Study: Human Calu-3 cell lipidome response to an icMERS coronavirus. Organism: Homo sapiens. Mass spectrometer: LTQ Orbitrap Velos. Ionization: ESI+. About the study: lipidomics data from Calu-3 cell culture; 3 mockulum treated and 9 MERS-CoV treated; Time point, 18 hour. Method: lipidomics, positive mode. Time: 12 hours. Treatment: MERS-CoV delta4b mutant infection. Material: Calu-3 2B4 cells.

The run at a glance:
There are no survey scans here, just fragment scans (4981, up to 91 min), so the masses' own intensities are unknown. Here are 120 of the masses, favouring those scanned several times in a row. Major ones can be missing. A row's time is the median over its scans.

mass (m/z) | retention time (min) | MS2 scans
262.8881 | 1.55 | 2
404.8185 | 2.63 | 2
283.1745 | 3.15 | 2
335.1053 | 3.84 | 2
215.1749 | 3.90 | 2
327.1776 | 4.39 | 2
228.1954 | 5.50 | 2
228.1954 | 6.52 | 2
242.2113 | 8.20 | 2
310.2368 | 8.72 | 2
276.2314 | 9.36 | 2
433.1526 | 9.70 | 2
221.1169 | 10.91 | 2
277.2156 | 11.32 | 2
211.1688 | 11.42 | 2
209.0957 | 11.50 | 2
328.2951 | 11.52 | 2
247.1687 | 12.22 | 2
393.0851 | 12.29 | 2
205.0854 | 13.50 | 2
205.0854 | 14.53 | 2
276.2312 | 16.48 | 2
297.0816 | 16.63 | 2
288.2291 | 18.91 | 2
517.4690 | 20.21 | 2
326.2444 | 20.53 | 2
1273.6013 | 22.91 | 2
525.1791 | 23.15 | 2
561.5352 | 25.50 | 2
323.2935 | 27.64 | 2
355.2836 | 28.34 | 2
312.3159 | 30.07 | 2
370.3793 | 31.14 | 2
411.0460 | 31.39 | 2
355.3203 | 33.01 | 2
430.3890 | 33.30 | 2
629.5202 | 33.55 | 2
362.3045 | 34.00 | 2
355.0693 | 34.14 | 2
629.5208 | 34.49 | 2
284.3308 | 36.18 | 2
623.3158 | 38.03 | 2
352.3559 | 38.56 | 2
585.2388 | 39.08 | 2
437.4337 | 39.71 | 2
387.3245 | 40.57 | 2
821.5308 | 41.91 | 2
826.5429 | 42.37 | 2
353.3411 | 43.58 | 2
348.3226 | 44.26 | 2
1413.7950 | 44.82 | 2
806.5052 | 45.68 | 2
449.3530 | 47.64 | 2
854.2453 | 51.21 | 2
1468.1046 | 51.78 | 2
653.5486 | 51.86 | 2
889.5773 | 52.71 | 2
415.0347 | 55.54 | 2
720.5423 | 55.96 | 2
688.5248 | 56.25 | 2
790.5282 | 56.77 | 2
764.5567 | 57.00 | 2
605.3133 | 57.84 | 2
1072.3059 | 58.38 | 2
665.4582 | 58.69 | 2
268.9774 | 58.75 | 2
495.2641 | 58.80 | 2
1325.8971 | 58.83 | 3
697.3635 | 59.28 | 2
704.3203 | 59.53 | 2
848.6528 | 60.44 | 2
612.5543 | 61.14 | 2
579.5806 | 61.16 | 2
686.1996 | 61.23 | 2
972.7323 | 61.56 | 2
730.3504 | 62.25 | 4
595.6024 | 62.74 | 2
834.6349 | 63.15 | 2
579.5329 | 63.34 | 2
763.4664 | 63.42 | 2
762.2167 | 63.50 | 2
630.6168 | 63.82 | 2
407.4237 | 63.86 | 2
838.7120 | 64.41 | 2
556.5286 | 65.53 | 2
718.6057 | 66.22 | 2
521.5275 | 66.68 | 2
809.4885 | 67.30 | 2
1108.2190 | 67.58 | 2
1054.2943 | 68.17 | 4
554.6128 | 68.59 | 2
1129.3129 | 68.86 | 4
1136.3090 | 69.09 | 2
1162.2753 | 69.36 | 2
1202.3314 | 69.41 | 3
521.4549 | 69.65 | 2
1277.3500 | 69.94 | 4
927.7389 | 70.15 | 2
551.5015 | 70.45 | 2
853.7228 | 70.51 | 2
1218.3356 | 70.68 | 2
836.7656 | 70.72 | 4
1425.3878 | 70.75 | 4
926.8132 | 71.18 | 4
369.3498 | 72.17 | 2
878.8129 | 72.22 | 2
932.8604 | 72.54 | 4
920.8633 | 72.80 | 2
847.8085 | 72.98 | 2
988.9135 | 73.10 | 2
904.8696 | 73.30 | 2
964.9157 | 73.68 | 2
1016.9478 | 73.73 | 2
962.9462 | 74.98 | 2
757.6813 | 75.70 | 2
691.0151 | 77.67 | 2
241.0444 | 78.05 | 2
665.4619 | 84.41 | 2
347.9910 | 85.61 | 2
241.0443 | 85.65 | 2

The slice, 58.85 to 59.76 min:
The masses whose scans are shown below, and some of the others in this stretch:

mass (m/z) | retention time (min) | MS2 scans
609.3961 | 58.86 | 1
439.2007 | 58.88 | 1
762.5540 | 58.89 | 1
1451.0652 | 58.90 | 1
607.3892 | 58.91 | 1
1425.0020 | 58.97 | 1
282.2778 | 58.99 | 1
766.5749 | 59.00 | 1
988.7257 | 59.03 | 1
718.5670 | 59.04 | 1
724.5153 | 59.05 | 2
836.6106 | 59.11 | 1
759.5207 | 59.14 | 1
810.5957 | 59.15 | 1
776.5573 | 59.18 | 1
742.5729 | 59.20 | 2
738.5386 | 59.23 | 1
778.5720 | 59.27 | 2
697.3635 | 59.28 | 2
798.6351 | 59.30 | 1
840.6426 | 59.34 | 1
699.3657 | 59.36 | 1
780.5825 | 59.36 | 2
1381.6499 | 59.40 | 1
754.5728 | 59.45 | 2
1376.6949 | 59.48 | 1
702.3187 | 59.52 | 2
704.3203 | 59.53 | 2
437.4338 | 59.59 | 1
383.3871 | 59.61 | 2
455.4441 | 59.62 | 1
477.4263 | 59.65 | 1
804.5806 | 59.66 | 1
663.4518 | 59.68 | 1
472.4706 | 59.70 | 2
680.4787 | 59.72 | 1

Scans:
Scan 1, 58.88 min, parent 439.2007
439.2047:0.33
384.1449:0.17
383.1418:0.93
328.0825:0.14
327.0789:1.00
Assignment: Tentative composition C26H32O4P+. May be an in-source fragment.
Peaks: 327.0789 C18H16O4P+; 383.1418 C22H24O4P+ (loss of C4H8); 439.2047 C26H32O4P+ (precursor)

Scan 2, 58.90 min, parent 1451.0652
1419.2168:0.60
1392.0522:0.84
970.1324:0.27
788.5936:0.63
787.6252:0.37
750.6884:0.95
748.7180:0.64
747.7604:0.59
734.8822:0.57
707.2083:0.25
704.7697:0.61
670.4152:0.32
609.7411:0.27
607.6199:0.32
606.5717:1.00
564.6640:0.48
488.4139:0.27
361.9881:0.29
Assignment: Tentative composition C79H154NO17P2+. Some main peaks are unassigned, so the spectrum may be mixed.

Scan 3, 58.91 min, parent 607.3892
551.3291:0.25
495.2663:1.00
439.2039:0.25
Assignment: C38H56O4P+; most likely C38H55O4P as [M+H]+. No structure assigned. Class: Organic phosphoric acids and derivatives.
Peaks: 439.2039 C26H32O4P+; 495.2663 C30H40O4P+; 551.3291 C34H48O4P+ (loss of C4H8)
Ranked candidates for C38H55O4P [M+H]+: CC(C)(C)c1ccc(OP(=O)(Oc2ccc(C(C)(C)C)cc2C(C)(C)C)Oc2ccc(C(C)(C)C)cc2C(C)(C)C)cc1 (in silico) 0.16; (2-tert-butylphenyl) bis(2,4-ditert-butylphenyl) phosphate, CC(C)(C)c1ccc(OP(=O)(Oc2ccccc2C(C)(C)C)Oc2ccc(C(C)(C)C)cc2C(C)(C)C)c(C(C)(C)C)c1 0.04; not listed 0.80

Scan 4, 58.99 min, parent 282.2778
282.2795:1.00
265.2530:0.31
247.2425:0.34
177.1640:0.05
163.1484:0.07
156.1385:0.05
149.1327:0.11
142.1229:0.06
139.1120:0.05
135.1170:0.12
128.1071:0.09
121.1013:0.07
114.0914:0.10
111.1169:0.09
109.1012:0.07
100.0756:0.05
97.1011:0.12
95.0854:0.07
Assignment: A weak lead: FA 18:1 amide, C18H35NO, [M+H]+.
Peaks: 95.0854 C7H11+; 97.1011 C7H13+; 100.0756 C5H10NO+; 109.1012 C8H13+; 111.1169 C8H15+; 114.0914 C6H12NO+; 121.1013 C9H13+; 128.1071 C7H14NO+; 135.1170 C10H15+; 139.1120 C9H15O+; 142.1229 C8H16NO+; 149.1327 C11H17+; 156.1385 C9H18NO+; 247.2425 C18H31+ (loss of H2O + NH3); 265.2530 C18H33O+ (loss of NH3); 282.2795 C18H36NO+ (precursor)

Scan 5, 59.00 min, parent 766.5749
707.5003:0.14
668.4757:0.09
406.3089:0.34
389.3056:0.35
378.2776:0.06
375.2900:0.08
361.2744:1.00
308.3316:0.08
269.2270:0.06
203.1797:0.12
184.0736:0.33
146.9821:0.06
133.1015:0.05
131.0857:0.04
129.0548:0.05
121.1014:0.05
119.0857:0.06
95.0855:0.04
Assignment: Composition C44H81NO7P+; not identified further. Class: Glycerophospholipids.
Peaks: 95.0855 C7H11+; 119.0857 C9H11+; 121.1014 C9H13+; 129.0548 C6H9O3+; 133.1015 C10H13+; 184.0736 C5H15NO4P+; 203.1797 C15H23+; 269.2270 C20H29+; 308.3316 C21H42N+; 361.2744 C23H37O3+; 375.2900 C24H39O3+; 378.2776 C19H41NO4P+; 389.3056 C25H41O3+; 406.3089 C21H45NO4P+; 707.5003 C41H72O7P+ (loss of C3H9N)

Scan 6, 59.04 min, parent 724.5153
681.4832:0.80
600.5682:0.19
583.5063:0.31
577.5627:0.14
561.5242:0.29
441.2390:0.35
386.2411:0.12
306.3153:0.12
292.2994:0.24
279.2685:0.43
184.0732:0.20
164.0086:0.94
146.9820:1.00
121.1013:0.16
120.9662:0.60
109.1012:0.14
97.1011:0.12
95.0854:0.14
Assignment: Fragments with one fitting formula: 121.1013 C9H13+, 109.1012 C8H13+, 97.1011 C7H13+, 95.0854 C7H11+.

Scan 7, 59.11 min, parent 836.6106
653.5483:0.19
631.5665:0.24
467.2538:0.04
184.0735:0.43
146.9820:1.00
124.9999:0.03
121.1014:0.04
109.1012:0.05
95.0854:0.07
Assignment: C46H88NNaO8P+; most likely C46H88NO8P as [M+Na]+. No structure assigned. Class: Glycerophospholipids. This scan alone may not settle the call.
Peaks: 95.0854 C7H11+; 109.1012 C8H13+; 146.9820 C2H5NaO4P+

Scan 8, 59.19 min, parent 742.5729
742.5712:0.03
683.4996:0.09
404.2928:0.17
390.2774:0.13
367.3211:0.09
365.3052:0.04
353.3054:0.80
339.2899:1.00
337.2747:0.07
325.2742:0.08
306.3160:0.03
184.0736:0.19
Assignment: Tentative composition C42H81NO7P+.
Peaks: 184.0736 C5H15NO4P+; 325.2742 C20H37O3+; 337.2747 C21H37O3+; 339.2899 C21H39O3+; 353.3054 C22H41O3+; 365.3052 C23H41O3+; 367.3211 C23H43O3+; 390.2774 C20H41NO4P+; 404.2928 C21H43NO4P+; 683.4996 C39H72O7P+ (loss of C3H9N); 742.5712 C42H81NO7P+ (precursor)

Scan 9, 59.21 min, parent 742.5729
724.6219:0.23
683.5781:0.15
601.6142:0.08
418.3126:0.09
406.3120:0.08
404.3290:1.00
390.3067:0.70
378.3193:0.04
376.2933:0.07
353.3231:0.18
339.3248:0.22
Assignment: Likely the lipid PC 34:1 (C42H82NO8P, [M+H-H2O]+).
Peaks: 339.3248 C22H43O2+; 404.3290 C22H47NO3P+; 406.3120 C28H40NO+

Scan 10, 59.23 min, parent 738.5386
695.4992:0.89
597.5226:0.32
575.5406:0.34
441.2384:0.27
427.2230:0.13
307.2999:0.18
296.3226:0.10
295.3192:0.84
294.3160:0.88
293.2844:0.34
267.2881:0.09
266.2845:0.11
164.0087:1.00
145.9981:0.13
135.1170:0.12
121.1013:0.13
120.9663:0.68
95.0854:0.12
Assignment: Tentative composition C40H78NNaO7P+. This scan alone may not settle the call.
Peaks: 95.0854 C7H11+; 121.1013 C9H13+; 135.1170 C10H15+; 145.9981 C2H6NNaO3P+; 164.0087 C2H8NNaO4P+; 266.2845 C18H36N+; 293.2844 C20H37O+; 294.3160 C20H40N+; 307.2999 C21H39O+; 427.2230 C20H37NaO6P+; 441.2384 C21H39NaO6P+; 575.5406 C38H71O3+; 597.5226 C38H70NaO3+; 695.4992 C38H73NaO7P+ (loss of C2H5N)

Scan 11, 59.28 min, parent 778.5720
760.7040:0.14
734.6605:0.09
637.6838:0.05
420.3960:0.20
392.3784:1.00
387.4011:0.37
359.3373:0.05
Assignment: Tentative composition C45H81NO7P+. Some main peaks are unassigned, so the spectrum may be mixed.

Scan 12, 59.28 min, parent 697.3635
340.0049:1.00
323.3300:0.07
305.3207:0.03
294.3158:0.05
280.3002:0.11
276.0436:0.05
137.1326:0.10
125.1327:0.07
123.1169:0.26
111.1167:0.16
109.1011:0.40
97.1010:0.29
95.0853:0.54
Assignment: Fragments with one fitting formula: 137.1326 C10H17+, 125.1327 C9H17+, 123.1169 C9H15+, 111.1167 C8H15+, 109.1011 C8H13+, 97.1010 C7H13+, 95.0853 C7H11+.

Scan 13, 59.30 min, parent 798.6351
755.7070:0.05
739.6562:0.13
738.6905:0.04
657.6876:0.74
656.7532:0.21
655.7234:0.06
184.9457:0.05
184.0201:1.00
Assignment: Tentative composition C46H89NO7P+. Some main peaks are unassigned, so the spectrum may be mixed.

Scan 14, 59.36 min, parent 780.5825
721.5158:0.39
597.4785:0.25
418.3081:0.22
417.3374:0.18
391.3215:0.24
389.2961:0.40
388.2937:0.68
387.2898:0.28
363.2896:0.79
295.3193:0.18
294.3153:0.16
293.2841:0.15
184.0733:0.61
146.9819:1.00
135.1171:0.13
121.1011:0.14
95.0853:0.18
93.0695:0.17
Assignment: Fragments with one fitting formula: 135.1171 C10H15+, 121.1011 C9H13+, 95.0853 C7H11+, 93.0695 C7H9+.

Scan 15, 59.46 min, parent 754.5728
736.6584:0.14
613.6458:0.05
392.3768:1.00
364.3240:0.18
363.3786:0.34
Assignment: Composition C43H81NO7P+; not identified further. This scan alone may not settle the call. Some main peaks are unassigned, so the spectrum may be mixed.

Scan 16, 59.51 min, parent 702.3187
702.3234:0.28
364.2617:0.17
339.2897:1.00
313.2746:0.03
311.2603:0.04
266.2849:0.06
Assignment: Tentative formulas, best first: C31H54NNaO13P+, score 0.10.

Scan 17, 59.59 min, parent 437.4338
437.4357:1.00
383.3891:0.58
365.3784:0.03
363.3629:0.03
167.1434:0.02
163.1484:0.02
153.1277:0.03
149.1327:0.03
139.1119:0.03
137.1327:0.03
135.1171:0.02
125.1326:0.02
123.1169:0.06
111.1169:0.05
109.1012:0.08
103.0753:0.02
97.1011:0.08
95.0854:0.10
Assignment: Tentative composition C29H57O2+. This ion alone may not settle the call.
Peaks: 95.0854 C7H11+; 97.1011 C7H13+; 103.0753 C5H11O2+; 109.1012 C8H13+; 111.1169 C8H15+; 123.1169 C9H15+; 125.1326 C9H17+; 135.1171 C10H15+; 137.1327 C10H17+; 139.1119 C9H15O+; 149.1327 C11H17+; 153.1277 C10H17O+; 363.3629 C25H47O+ (loss of C4H10O); 365.3784 C25H49O+ (loss of C4H8O); 383.3891 C25H51O2+ (loss of C4H6); 437.4357 C29H57O2+ (precursor)

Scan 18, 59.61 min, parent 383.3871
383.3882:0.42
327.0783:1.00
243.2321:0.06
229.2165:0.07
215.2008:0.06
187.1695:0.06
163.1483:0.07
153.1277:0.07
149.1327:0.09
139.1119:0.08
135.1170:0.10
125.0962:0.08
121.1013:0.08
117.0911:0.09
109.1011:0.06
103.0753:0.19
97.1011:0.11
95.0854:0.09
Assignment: C25H51O2+; most likely C25H50O2 as [M+H]+. No structure assigned.

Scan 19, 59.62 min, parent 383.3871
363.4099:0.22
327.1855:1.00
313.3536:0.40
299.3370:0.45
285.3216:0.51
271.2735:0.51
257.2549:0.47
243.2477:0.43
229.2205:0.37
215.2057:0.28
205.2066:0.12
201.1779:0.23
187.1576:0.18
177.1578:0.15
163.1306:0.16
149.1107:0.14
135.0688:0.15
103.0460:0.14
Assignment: Tentative composition C25H51O2+. This scan alone may not settle the call. Some main peaks are unassigned, so the spectrum may be mixed.

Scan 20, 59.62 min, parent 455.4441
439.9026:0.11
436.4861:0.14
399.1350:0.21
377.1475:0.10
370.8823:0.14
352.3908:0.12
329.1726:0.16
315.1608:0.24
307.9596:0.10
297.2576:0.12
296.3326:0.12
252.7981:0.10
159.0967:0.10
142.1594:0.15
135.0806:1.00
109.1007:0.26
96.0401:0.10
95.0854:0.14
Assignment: Tentative composition C29H59O3+. This scan alone may not settle the call.

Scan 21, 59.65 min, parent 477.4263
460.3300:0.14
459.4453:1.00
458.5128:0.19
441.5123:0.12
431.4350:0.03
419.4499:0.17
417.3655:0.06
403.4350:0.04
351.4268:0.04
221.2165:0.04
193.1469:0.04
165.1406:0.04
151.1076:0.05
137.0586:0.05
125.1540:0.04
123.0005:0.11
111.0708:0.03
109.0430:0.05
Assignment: Tentative composition C29H58NaO3+. This ion alone may not settle the call.

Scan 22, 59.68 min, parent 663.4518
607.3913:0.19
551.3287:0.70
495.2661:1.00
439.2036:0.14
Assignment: [M+H]+ of C42H63O4P; probably Tris(2,4-di-tert-butylphenyl)phosphate, CC(C)(C)c1ccc(OP(=O)(Oc2ccc(C(C)(C)C)cc2C(C)(C)C)Oc2ccc(C(C)(C)C)cc2C(C)(C)C)c(C(C)(C)C)c1 or a near isomer. Class: Organic phosphoric acids and derivatives.
Peaks: 439.2036 C26H32O4P+; 495.2661 C30H40O4P+; 551.3287 C34H48O4P+; 607.3913 C38H56O4P+ (loss of C4H8)
Ranked candidates for C42H63O4P [M+H]+: Tris(2,4-di-tert-butylphenyl)phosphate, CC(C)(C)c1ccc(OP(=O)(Oc2ccc(C(C)(C)C)cc2C(C)(C)C)Oc2ccc(C(C)(C)C)cc2C(C)(C)C)c(C(C)(C)C)c1 0.40; tris(3,5-ditert-butylphenyl) phosphate, CC(C)(C)c1cc(OP(=O)(Oc2cc(C(C)(C)C)cc(C(C)(C)C)c2)Oc2cc(C(C)(C)C)cc(C(C)(C)C)c2)cc(C(C)(C)C)c1 0.04; not listed 0.56

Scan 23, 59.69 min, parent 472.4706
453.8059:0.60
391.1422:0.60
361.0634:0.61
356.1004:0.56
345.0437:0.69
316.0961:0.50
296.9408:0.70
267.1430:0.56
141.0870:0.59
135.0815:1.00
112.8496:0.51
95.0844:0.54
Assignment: Tentative composition C29H62NO3+. This scan alone may not settle the call.

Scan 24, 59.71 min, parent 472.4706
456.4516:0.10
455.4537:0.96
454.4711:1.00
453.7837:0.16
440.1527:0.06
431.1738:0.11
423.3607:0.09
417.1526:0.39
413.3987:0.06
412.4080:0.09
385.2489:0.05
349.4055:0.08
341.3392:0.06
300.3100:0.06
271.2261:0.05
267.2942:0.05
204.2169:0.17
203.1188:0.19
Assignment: Tentative composition C29H62NO3+. This scan alone may not settle the call. Some main peaks are unassigned, so the spectrum may be mixed.

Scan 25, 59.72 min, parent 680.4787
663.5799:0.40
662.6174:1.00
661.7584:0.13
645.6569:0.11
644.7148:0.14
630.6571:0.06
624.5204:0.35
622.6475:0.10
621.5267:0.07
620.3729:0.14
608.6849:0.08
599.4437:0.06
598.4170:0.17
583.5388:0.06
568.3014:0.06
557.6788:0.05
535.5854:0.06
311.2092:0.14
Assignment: Tentative composition C42H67NO4P+. This ion alone may not settle the call.

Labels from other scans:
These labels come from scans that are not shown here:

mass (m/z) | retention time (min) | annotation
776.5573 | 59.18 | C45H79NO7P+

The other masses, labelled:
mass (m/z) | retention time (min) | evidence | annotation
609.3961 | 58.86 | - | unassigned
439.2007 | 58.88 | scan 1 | tentatively C26H32O4P+
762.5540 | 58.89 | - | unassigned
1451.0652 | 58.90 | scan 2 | tentatively C79H154NO17P2+ (the spectrum may be mixed)
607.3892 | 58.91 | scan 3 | probably C38H55O4P [M+H]+
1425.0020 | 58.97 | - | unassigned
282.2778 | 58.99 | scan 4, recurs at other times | tentatively FA 18:1 amide, C18H35NO [M+H]+, usually a lab contaminant (perhaps background, or a peak's tail)
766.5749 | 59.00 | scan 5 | C44H81NO7P+
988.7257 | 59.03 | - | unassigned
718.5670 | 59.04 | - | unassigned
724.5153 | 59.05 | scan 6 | unassigned
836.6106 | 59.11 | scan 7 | probably C46H88NO8P [M+Na]+
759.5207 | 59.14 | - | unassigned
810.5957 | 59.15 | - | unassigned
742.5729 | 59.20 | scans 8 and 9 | likely PC 34:1, C42H82NO8P [M+H-H2O]+
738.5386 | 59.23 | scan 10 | tentatively C40H78NNaO7P+
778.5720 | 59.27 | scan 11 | tentatively C45H81NO7P+ (the spectrum may be mixed)
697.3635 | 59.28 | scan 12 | unassigned
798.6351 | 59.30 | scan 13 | tentatively C46H89NO7P+ (the spectrum may be mixed)
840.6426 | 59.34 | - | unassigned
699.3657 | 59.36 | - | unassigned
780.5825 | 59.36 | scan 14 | unassigned
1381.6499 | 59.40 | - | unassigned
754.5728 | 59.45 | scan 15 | probably C43H81NO7P+ (the spectrum may be mixed)
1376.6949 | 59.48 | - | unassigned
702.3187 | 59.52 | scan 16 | unassigned
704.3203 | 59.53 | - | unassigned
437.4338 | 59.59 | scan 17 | tentatively C29H57O2+
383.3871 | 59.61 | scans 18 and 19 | probably C25H50O2 [M+H]+
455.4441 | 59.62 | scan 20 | tentatively C29H59O3+
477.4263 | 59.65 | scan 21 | tentatively C29H58NaO3+
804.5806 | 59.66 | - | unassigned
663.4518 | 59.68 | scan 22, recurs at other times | likely Tris(2,4-di-tert-butylphenyl)phosphate or an isomer, C42H63O4P [M+H]+, usually a lab contaminant (perhaps background, or a peak's tail)
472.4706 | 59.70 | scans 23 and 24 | tentatively C29H62NO3+
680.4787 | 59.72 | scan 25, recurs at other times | tentatively C42H67NO4P+ (perhaps background, or a peak's tail)